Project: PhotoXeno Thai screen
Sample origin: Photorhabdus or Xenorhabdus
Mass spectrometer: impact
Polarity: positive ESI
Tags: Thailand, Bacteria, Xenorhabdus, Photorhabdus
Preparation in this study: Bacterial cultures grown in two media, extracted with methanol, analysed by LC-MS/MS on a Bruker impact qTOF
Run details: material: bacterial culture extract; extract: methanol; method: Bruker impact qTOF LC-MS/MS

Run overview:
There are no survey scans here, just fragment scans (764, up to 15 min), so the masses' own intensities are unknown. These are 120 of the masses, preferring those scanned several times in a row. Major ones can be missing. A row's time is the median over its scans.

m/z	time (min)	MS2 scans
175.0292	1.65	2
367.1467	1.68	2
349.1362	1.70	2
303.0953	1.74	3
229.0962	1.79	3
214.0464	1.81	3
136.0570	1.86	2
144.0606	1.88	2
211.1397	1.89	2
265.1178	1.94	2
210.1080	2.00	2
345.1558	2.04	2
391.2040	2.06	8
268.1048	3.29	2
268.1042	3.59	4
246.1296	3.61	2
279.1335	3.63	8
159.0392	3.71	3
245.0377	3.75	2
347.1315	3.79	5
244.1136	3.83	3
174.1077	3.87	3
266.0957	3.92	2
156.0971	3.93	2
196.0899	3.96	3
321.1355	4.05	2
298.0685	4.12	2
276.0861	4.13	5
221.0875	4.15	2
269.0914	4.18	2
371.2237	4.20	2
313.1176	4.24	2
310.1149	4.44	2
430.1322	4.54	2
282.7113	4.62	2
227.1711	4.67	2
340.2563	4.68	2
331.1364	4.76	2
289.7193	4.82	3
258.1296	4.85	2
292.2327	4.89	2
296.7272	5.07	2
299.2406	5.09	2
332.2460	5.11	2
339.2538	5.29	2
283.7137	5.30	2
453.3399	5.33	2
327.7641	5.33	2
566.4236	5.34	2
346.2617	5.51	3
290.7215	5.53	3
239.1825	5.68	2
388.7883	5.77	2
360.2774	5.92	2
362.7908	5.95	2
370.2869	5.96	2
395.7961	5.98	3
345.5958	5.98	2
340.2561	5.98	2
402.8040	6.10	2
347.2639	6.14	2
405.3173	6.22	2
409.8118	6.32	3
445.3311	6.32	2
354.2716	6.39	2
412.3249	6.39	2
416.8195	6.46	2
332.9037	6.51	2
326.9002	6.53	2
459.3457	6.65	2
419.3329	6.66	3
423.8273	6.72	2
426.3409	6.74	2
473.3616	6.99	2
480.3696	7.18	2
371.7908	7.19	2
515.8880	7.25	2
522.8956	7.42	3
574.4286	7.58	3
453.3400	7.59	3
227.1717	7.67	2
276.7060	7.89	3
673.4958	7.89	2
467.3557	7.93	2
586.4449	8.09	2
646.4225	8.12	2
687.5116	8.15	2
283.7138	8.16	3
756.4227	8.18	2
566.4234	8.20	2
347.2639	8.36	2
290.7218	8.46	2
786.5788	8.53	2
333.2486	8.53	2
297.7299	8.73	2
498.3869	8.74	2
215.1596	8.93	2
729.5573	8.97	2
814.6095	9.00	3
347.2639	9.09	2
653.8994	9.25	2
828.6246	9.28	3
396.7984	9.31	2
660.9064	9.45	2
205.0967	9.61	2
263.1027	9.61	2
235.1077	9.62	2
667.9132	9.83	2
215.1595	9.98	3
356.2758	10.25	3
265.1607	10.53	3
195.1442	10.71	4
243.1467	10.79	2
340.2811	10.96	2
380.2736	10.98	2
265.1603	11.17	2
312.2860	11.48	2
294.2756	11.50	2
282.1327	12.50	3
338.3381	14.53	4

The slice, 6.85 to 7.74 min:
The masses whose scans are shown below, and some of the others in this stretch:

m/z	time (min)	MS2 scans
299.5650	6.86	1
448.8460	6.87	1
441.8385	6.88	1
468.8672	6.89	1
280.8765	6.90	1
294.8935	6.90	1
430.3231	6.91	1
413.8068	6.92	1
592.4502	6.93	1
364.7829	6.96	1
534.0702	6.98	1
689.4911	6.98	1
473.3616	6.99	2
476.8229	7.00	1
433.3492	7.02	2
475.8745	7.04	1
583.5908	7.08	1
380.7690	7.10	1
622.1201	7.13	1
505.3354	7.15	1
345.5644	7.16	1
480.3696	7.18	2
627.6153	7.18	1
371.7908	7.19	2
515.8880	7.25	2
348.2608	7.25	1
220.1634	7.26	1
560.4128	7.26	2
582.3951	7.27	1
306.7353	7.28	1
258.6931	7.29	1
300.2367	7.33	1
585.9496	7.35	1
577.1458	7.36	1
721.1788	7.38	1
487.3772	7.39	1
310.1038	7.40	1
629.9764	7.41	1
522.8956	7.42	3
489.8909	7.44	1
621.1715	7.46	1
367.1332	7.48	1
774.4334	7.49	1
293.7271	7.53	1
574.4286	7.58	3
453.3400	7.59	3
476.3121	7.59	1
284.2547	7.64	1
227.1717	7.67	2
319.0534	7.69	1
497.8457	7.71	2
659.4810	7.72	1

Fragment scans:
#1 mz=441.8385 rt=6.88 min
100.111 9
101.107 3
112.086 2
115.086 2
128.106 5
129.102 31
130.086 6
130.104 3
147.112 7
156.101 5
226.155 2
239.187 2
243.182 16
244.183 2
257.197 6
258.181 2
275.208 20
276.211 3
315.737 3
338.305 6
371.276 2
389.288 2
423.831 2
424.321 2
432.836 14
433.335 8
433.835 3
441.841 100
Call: Low-mass fragments fit 115.086 C5H11N2O+, 101.107 C5H13N2+, 100.111 C6H14N+. No confident formula. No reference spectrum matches.

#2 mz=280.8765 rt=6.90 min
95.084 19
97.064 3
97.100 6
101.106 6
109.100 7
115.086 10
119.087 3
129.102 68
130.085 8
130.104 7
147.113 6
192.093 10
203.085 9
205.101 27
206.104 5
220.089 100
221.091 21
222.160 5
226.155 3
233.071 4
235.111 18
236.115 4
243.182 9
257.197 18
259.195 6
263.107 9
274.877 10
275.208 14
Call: No confident formula. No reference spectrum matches.

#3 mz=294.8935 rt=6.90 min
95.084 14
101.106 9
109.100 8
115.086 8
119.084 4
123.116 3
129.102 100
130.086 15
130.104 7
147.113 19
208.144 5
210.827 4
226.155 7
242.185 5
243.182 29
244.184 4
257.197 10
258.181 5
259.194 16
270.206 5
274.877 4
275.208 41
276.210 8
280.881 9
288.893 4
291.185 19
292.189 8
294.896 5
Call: No confident formula. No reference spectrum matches.

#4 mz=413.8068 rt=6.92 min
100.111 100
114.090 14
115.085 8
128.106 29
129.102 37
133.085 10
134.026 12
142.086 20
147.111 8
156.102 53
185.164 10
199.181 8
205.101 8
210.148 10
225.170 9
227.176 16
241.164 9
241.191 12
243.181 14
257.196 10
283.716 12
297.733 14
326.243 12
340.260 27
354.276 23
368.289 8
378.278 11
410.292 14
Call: Low-mass fragments fit 115.085 C5H11N2O+, 100.111 C6H14N+. No confident formula. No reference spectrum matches.

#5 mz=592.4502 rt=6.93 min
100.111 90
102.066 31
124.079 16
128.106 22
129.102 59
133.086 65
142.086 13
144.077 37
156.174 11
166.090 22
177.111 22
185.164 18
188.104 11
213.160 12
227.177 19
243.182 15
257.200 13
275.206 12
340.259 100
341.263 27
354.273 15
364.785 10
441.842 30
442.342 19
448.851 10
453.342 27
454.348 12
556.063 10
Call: Low-mass fragments fit 156.174 C10H22N+, 100.111 C6H14N+. No confident formula. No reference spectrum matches.

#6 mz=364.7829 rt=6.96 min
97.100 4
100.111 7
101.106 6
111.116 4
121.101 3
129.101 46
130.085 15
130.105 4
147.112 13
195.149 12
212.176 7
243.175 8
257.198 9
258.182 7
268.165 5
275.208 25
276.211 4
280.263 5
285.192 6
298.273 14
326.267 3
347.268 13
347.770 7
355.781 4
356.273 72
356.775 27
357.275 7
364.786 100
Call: Low-mass fragments fit 101.106 C5H13N2+, 100.111 C6H14N+, 97.100 C7H13+. No confident formula. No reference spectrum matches.

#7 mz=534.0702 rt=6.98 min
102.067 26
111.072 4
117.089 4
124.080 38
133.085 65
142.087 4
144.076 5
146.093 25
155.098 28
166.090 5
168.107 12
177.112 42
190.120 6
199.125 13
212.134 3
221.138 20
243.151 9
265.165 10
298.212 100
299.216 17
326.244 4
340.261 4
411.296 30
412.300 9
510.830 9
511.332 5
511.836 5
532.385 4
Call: Formula candidates: C16H36BrKNO7P2+ 0.44. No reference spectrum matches.

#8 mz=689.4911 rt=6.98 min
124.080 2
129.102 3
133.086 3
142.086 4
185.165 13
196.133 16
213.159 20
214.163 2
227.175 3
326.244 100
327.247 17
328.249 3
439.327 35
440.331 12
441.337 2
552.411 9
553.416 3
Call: C37H65N6O6+; most likely C37H64N6O6 as [M+H]+. No structure assigned. (p = 0.71).
Peak formulas, by exact mass:
m/z 185.165 C10H21N2O+
m/z 196.133 C11H18NO2+
m/z 213.159 C11H21N2O2+
Chance of each structure for C37H64N6O6 [M+H]+:
0.08 CNC(C(=O)NC(C(=O)N(C)C(C(=O)N(C)C(C(=O)N(C)C(C(=O)NCCc1ccc(O)cc1)C(C)C)C(C)C)C(C)C)C(C)C)C(C)C
0.07 CNC(C(=O)NC(C(=O)N(C)C(C(=O)N(C)C(C(=O)N(C)C(C(=O)NCC(O)c1ccccc1)C(C)C)C(C)C)C(C)C)C(C)C)C(C)C
0.05 CNC(C(=O)NC(C(=O)N(C)C(C(=O)N(C)C(C(=O)N(C)C(C(=O)NCCc1ccccc1O)C(C)C)C(C)C)C(C)C)C(C)C)C(C)C (in silico)
0.03 CNC(C(=O)NC(C(=O)N(C)C(C(=O)N(C)C(C(=O)N(C)C(C(=O)NCCc1cccc(O)c1)C(C)C)C(C)C)C(C)C)C(C)C)C(C)C (in silico)
0.77 not listed

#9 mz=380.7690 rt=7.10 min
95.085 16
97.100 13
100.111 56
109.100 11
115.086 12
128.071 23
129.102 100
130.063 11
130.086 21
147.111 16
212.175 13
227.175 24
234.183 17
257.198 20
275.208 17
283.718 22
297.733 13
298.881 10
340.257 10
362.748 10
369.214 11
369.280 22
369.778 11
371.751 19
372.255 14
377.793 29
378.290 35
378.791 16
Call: Low-mass fragments fit 115.086 C5H11N2O+, 100.111 C6H14N+, 97.100 C7H13+. No confident formula. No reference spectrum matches.

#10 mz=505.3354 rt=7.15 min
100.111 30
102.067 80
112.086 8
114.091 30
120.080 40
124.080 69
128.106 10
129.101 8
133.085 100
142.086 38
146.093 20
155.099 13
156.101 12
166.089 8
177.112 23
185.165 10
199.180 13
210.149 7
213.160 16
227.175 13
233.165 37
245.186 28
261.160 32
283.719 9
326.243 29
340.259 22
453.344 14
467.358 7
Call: C27H45N4O5+; most likely C27H44N4O5 as [M+H]+. No structure assigned. A better scan would help confirm this. (p = 0.93).
Peak formulas, by exact mass:
m/z 100.111 C6H14N+
m/z 102.067 C3H8N3O+
m/z 112.086 C5H10N3+
m/z 114.091 C6H12NO+
m/z 120.080 C8H10N+
m/z 128.106 C7H14NO+
m/z 129.101 C6H13N2O+
m/z 142.086 C7H12NO2+
m/z 156.101 C8H14NO2+
m/z 185.165 C10H21N2O+
m/z 199.180 C11H23N2O+
m/z 210.149 C12H20NO2+
m/z 213.160 C11H21N2O2+
m/z 227.175 C12H23N2O2+
m/z 233.165 C14H21N2O+

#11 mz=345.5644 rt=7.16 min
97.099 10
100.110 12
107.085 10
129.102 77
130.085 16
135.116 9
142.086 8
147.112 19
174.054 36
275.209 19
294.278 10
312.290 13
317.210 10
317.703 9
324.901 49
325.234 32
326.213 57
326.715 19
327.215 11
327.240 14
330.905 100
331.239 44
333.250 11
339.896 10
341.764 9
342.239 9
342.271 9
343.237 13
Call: Low-mass fragments fit 100.110 C6H14N+, 97.099 C7H13+. No confident formula. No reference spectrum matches.

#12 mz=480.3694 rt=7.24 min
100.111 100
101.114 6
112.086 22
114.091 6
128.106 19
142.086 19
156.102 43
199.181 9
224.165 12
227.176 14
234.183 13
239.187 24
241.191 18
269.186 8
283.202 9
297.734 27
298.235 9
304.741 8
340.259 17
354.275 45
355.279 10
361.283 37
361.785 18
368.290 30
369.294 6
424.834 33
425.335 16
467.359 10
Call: Low-mass fragments fit 100.111 C6H14N+. Formula candidates: C28H50NO5+ 0.17. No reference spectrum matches.

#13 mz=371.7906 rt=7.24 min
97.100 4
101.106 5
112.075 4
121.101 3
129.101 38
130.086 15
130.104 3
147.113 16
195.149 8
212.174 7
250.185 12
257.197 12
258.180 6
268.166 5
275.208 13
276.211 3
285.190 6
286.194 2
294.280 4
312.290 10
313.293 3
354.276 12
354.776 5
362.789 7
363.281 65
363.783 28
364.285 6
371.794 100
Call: Low-mass fragments fit 101.106 C5H13N2+, 97.100 C7H13+. No confident formula. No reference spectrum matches.

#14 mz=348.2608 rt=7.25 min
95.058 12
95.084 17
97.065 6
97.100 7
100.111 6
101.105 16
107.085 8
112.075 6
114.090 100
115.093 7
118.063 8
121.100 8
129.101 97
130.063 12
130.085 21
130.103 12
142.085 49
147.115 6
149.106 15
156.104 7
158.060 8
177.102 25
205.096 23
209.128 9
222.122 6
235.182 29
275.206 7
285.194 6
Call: Low-mass fragments fit 101.105 C5H13N2+, 100.111 C6H14N+, 97.100 C7H13+. Formula candidates: C20H34N3O2+ 0.29. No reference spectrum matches.

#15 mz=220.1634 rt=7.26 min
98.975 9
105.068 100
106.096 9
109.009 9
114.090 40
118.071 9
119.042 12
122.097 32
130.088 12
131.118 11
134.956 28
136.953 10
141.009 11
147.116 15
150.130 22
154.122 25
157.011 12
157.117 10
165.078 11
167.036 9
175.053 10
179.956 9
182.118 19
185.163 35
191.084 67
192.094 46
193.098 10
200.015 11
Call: Low-mass fragments fit 106.096 C3H12N3O+. No confident formula. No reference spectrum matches.

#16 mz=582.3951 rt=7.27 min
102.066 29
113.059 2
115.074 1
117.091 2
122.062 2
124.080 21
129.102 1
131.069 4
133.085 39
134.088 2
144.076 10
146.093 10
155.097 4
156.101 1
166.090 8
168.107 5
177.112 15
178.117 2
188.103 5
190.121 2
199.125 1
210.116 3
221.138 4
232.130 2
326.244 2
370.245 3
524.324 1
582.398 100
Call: C31H53N5NaO4+; most likely C31H53N5O4 as [M+Na]+. No structure assigned. This ion alone may not settle the call. (p = 0.88).
Peak formulas, by exact mass:
m/z 102.066 C3H8N3O+
m/z 113.059 C6H9O2+
m/z 117.091 C6H13O2+
m/z 131.069 C6H11O3+
m/z 582.398 precursor

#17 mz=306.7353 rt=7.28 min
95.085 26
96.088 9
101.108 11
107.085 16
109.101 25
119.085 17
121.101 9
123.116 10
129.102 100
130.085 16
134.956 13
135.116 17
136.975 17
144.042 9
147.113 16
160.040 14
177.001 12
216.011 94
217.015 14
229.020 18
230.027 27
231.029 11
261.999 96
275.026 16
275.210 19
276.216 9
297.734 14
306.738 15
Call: Low-mass fragments fit 101.108 C5H13N2+. No confident formula. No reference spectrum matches.

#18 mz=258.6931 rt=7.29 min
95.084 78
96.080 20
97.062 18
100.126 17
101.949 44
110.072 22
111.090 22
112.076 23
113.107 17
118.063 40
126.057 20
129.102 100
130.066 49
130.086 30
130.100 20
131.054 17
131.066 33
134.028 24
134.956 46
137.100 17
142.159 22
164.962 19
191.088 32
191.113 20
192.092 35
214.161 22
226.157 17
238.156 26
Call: No confident formula. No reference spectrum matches.

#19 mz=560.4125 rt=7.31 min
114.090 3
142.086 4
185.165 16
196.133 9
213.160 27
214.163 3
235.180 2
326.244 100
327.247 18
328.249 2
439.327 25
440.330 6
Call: Comes out with scan 16, and the two masses fit one molecule, C31H53N5O4, as [M+Na]+ there and [M+H]+ here. Tentatively CNC(C(=O)NC(C(=O)N(C)C(C(=O)N(C)C(C(=O)NCCc1ccccc1)C(C)C)C(C)C)C(C)C)C(C)C or a related isomer (C31H53N5O4, [M+H]+). (p = 0.55).
Peak formulas, by exact mass:
m/z 185.165 C10H21N2O+
m/z 196.133 C11H18NO2+
m/z 213.160 C11H21N2O2+

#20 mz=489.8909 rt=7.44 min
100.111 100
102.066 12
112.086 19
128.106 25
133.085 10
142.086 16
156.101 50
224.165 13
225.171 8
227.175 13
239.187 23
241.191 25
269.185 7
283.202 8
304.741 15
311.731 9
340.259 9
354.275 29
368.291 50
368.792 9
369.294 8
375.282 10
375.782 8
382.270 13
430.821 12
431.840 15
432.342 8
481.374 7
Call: Neutral losses: C3H9N to 430.821. Low-mass fragments fit 100.111 C6H14N+. No confident formula. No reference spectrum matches.

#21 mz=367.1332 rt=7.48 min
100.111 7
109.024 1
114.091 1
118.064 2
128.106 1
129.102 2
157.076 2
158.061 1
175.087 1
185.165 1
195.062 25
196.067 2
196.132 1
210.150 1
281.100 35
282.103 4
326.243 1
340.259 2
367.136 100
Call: Best ion formula, uncertain: C16H24NaO8+. (p = 0.80)

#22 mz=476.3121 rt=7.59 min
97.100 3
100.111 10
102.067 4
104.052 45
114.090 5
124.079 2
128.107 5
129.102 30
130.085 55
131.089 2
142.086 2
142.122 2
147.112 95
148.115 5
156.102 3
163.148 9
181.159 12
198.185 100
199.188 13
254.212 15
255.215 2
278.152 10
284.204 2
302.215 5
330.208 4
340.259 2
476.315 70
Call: C23H46N3O5S+; most likely C23H45N3O5S as [M+H]+. No structure assigned. (p = 0.99). Likely class: Carboxylic acids and derivatives.
Peak formulas, by exact mass:
m/z 100.111 C6H14N+
m/z 104.052 C4H10NS+
m/z 114.090 C6H12NO+
m/z 128.107 C7H14NO+
m/z 129.102 C6H13N2O+
m/z 130.085 C6H12NO2+
m/z 147.112 C6H15N2O2+
m/z 163.148 C12H19+
m/z 181.159 C12H21O+
m/z 198.185 C12H24NO+
m/z 254.212 C15H28NO2+
m/z 278.152 C11H24N3O3S+
m/z 302.215 C16H32NO2S+
m/z 330.208 C17H32NO3S+
m/z 476.315 precursor
Chance of each structure for C23H45N3O5S [M+H]+:
0.21 CCCCCCCCCC(O)CC(=O)NC(CCSC)C(=O)NC(CCCCN)C(=O)O (in silico)
0.79 not listed

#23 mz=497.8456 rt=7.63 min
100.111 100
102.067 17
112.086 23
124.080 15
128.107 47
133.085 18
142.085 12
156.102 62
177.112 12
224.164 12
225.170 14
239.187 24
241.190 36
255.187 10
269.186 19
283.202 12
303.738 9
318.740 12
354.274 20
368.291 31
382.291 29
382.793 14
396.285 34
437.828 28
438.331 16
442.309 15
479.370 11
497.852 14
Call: Neutral losses: C2H4O2 to 437.828. Low-mass fragments fit 100.111 C6H14N+. No confident formula. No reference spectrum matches.

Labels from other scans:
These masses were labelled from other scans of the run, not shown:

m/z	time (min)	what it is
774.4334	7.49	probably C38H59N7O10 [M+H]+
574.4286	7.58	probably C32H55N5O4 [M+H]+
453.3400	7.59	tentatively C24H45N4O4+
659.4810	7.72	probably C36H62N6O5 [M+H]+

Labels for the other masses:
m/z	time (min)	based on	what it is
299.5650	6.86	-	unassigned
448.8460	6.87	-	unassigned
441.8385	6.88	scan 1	unassigned
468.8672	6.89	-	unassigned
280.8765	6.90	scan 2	unassigned
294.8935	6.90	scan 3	unassigned
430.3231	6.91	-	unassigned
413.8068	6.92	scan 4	unassigned
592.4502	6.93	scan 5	unassigned
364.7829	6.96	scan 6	unassigned
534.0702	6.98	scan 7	unassigned
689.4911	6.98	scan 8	probably C37H64N6O6 [M+H]+
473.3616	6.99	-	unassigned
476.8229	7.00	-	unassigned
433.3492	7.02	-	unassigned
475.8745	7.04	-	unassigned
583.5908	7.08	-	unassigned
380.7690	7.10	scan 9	unassigned
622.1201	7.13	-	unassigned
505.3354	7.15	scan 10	probably C27H44N4O5 [M+H]+
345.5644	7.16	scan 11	unassigned
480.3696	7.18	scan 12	unassigned
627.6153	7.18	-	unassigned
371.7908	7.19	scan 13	unassigned
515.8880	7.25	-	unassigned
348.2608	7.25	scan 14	unassigned
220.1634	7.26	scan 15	unassigned
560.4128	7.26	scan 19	tentatively CNC(C(=O)NC(C(=O)N(C)C(C(=O)N(C)C(C(=O)NCCc1ccccc1)C(C)C)C(C)C)C(C)C)C(C)C or an isomer, C31H53N5O4 [M+H]+
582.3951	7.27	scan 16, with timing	probably [M+Na]+ of the molecule that gives 560.4128 (C31H53N5O4)
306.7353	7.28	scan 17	unassigned
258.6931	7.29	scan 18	unassigned
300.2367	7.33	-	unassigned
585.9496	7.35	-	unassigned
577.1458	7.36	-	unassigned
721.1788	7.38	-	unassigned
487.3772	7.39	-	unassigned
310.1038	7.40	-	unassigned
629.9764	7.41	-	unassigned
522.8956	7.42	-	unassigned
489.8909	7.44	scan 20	unassigned
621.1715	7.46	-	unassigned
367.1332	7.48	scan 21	tentatively C16H24NaO8+
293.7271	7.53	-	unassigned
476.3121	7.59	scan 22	probably C23H45N3O5S [M+H]+
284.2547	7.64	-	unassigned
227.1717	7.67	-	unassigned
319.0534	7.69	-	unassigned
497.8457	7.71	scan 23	unassigned

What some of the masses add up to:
- At 7.26 min, 2 masses probably come from one molecule, tentatively CNC(C(=O)NC(C(=O)N(C)C(C(=O)N(C)C(C(=O)NCCc1ccccc1)C(C)C)C(C)C)C(C)C)C(C)C or an isomer (C31H53N5O4): 560.4128 [M+H]+ and 582.3951 [M+Na]+.